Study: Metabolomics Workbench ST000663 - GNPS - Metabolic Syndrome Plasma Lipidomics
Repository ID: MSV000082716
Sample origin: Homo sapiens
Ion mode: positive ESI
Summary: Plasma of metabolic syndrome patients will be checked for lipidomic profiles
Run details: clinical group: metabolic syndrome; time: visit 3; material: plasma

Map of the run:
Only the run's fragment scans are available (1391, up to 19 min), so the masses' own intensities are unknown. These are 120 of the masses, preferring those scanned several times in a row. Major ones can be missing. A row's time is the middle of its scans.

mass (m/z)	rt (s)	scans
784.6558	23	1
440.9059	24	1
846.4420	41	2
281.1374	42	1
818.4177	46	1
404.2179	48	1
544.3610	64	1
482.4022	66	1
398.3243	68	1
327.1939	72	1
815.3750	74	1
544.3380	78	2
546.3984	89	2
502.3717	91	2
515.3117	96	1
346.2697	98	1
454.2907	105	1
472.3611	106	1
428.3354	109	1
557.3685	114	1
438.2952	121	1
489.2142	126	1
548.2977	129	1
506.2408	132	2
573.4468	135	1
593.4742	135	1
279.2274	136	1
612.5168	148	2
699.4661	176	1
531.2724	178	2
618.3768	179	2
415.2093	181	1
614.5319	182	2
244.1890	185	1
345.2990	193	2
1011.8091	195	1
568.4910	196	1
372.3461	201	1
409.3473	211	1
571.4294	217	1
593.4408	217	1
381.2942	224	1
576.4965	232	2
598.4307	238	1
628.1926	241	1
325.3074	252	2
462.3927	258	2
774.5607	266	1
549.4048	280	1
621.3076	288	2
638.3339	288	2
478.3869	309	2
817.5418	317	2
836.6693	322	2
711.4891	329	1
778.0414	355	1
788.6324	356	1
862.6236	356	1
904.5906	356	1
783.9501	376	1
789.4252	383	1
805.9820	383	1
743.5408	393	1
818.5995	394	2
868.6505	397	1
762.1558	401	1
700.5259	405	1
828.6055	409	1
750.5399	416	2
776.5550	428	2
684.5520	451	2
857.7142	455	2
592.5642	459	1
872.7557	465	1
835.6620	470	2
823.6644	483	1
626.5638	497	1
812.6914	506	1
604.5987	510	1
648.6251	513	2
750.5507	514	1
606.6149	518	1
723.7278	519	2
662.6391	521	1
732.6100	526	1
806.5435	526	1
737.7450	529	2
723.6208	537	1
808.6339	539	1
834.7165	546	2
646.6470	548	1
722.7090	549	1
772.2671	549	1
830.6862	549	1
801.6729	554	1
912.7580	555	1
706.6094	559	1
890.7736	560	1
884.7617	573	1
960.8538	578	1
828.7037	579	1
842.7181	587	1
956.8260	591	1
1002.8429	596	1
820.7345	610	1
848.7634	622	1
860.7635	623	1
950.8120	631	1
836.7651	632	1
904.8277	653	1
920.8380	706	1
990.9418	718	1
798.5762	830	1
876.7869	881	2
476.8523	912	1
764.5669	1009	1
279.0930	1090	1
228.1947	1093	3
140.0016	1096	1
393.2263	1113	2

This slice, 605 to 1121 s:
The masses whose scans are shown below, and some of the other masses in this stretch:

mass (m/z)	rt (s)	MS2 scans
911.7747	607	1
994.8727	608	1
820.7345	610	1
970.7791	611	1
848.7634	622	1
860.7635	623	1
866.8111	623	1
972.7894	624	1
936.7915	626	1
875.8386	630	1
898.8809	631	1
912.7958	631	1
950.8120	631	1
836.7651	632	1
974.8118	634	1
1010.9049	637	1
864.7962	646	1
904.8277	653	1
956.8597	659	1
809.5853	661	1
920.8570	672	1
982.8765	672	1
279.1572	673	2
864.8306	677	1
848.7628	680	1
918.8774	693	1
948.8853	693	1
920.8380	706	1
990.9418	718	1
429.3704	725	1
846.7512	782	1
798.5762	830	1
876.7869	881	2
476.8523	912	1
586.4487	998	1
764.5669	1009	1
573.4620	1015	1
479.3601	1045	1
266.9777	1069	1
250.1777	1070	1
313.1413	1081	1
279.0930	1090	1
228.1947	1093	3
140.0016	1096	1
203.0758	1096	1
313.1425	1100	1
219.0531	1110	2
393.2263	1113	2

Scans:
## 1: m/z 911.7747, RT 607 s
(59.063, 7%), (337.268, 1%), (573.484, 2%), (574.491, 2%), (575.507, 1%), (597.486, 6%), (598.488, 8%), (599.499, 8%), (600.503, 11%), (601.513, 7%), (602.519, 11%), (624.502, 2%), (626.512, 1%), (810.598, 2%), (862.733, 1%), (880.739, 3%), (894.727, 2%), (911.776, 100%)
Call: Tentative composition C57H103N2O6+. This ion alone may not settle the call.
Peaks: 337.268 C16H37N2O5+; 575.507 C40H65NO+•; 601.513 C34H69N2O6+; 626.512 C40H68NO4+; 880.739 C56H98NO6+ loss of CH5N; 911.776 C57H103N2O6+ precursor

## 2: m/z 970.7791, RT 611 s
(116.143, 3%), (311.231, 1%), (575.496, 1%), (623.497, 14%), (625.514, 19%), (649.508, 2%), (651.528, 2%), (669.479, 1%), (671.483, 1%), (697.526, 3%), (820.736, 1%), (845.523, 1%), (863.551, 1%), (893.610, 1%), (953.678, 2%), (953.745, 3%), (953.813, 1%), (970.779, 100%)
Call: Composition C63H104NO6+; not identified further. This scan alone may not settle the call.

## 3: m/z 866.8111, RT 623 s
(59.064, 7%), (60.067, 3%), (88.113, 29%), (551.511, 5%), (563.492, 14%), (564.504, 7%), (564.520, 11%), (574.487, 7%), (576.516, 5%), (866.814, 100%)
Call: Tentative composition C54H108NO6+.

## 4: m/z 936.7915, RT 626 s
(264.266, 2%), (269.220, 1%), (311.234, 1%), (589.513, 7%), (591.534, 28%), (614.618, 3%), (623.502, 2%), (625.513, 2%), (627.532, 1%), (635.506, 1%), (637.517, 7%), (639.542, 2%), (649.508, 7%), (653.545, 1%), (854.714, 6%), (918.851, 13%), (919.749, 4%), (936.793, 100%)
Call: Precursor ion composition C60H106NO6+; no structure assigned.
Peaks: 591.534 C38H71O4+; 623.502 C41H67O4+; 637.517 C42H69O4+; 649.508 C42H67NO4+•; 854.714 C58H94O4+•; 936.793 C60H106NO6+ precursor

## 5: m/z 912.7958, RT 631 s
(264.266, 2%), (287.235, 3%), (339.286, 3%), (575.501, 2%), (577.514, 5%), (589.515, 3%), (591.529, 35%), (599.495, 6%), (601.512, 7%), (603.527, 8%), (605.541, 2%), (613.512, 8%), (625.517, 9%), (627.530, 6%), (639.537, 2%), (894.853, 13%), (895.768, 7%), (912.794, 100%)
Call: triacylglycerol; TG 55:5; C58H102O6; [M+NH4]+.
Peaks: 575.501 C37H67O4+; 625.517 C41H69O4+; 639.537 C42H71O4+; 912.794 C58H106NO6+ precursor

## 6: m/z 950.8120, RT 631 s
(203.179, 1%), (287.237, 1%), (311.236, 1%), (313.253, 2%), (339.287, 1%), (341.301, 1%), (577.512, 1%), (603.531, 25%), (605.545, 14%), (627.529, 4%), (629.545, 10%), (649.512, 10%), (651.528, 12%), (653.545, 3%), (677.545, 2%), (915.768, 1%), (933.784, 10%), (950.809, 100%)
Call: [M+NH4]+ of C61H104O6. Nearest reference: TG 58:7; the fit is partial. (triacylglycerol).
Peaks: 203.179 C15H23+; 287.237 C20H31O+; 311.236 C22H31O+; 313.253 C22H33O+; 603.531 C39H71O4+; 950.809 C61H108NO6+ precursor

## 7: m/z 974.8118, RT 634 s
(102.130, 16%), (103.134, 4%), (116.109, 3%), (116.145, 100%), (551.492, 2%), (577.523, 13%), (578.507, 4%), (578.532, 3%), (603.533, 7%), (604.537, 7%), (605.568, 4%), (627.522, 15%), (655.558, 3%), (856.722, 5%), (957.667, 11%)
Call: Tentative composition C63H108NO6+.

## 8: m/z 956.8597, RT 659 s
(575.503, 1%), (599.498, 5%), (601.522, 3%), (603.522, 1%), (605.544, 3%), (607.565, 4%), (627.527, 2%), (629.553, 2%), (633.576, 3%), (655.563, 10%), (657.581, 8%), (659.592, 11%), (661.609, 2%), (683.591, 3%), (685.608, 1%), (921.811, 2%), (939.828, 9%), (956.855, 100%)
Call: The ion is best explained as C61H114NO6+.
Peaks: 575.503 C37H67O4+; 601.522 C39H69O4+; 603.522 C38H69NO4+•; 607.565 C39H75O4+; 629.553 C41H73O4+; 655.563 C43H75O4+; 657.581 C43H77O4+; 661.609 C43H81O4+; 685.608 C45H81O4+; 956.855 C61H114NO6+ precursor

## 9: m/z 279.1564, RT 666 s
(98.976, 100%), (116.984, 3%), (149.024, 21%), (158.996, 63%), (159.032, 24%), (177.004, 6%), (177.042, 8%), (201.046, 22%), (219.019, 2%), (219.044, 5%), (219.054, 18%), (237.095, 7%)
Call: Reads as calcium adduct ion (CaC10H27N2O4+).

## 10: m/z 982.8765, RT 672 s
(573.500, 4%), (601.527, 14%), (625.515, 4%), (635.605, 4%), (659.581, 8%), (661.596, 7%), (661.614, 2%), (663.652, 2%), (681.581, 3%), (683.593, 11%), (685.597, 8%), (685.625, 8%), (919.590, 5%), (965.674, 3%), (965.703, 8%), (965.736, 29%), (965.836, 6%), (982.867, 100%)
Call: The ion is best explained as C63H116NO6+.
Peaks: 625.515 C41H69O4+; 659.581 C42H77NO4+•; 661.596 C42H79NO4+•; 661.614 C43H81O4+; 681.581 C45H77O4+; 683.593 C45H79O4+; 685.597 C44H79NO4+•; 982.867 C63H116NO6+ precursor

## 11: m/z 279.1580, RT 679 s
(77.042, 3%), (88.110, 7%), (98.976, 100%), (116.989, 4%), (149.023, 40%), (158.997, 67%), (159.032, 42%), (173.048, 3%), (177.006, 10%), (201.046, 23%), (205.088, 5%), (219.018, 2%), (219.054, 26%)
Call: Reads as calcium adduct ion (CaC10H27N2O4+).

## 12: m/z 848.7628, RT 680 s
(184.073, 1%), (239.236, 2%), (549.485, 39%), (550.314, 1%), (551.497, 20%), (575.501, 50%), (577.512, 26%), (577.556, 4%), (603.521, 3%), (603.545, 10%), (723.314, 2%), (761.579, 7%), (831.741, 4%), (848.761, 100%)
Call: TG 50:2, C53H98O6, [M+NH4]+ (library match). Belongs to triacylglycerol.
Peaks: 239.236 C16H31O+; 549.485 C35H65O4+; 575.501 C37H67O4+; 831.741 C53H99O6+ loss of NH3; 848.761 C53H102NO6+ precursor

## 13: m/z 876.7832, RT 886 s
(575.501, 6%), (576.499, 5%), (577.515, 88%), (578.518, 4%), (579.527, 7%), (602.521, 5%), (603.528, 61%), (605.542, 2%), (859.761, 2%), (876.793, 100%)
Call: Tentative composition C55H104NO6+. The selected precursor is its M+2 isotope peak.

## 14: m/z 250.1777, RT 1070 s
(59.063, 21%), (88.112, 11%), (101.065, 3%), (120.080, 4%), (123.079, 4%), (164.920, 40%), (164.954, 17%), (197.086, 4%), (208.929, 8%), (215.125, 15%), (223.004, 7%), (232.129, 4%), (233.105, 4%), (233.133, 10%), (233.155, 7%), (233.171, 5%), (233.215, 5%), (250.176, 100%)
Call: Fragments with one fitting formula: 88.112 C5H14N+. No confident formula. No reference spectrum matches.

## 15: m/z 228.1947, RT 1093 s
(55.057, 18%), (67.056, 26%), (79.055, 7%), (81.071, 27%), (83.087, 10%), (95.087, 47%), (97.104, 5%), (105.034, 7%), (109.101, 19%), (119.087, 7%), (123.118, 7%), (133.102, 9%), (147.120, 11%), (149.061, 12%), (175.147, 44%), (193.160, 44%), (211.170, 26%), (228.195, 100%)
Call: Composition C13H26NO2+; not identified further. This scan alone may not settle the call.

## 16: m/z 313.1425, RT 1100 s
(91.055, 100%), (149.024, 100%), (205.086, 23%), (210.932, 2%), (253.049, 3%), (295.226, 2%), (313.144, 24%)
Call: [M+H]+ of C19H20O4; probably Benzyl butyl phthalate, CCCCOC(=O)c1ccccc1C(=O)OCc1ccccc1 or a near isomer. Class: Benzene and substituted derivatives. This scan alone may not settle the call.
Structure candidates for C19H20O4 [M+H]+, most likely first: Benzyl butyl phthalate, CCCCOC(=O)c1ccccc1C(=O)OCc1ccccc1 0.47; Neopentyl glycol dibenzoate, CC(C)(COC(=O)c1ccccc1)COC(=O)c1ccccc1 0.20; not listed 0.33
Peaks: 149.024 C8H5O3+; 205.086 C12H13O3+; 313.144 C19H21O4+ precursor

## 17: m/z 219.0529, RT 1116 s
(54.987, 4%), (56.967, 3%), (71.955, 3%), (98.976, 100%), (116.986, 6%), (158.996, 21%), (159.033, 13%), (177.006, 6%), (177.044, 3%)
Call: Reads as metal adduct ion.

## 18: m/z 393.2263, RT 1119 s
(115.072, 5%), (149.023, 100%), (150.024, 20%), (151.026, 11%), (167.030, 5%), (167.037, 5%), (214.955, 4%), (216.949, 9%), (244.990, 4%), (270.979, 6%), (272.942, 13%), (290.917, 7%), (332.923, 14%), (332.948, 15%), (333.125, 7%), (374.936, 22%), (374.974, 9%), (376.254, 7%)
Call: Tentative composition C22H33O6+. This scan alone may not settle the call.
Peaks: 149.023 C8H5O3+

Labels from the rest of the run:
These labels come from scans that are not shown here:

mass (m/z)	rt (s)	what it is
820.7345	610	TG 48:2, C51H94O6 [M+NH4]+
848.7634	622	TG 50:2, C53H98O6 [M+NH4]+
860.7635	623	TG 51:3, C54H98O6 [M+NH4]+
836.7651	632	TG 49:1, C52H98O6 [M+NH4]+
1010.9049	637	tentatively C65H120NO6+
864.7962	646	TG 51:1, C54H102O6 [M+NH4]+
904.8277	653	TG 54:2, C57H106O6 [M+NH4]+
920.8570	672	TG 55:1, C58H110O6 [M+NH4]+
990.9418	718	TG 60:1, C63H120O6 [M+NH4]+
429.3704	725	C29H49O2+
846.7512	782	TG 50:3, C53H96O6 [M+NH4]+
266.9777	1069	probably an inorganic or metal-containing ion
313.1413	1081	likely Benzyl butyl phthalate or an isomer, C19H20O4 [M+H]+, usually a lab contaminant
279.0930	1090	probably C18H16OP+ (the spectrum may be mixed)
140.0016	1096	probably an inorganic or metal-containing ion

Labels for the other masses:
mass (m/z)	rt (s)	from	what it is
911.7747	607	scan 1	tentatively C57H103N2O6+
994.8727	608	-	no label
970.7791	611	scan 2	probably C63H104NO6+
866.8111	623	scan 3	tentatively C54H108NO6+
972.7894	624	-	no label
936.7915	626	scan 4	C60H106NO6+
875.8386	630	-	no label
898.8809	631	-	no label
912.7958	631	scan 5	TG 55:5, C58H102O6 [M+NH4]+
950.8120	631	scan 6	tentatively TG 58:7 or an isomer, C61H104O6 [M+NH4]+
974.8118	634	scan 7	tentatively C63H108NO6+
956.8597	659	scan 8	C61H114NO6+
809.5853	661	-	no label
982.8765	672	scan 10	C63H116NO6+
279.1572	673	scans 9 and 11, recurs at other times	probably a calcium adduct ion (perhaps background, or a peak's tail)
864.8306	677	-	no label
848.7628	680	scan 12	putatively TG 50:2, C53H98O6 [M+NH4]+
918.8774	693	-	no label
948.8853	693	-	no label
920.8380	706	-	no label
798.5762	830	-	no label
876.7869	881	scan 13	perhaps an isotope peak of C55H104NO6+
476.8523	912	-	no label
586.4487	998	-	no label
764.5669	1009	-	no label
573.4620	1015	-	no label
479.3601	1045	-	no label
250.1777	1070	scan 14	no label
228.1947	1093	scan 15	probably C13H26NO2+
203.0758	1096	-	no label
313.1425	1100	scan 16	likely Benzyl butyl phthalate or an isomer, C19H20O4 [M+H]+, usually a lab contaminant
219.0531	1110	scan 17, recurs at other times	probably a metal adduct ion (perhaps background, or a peak's tail)
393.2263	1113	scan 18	tentatively C22H33O6+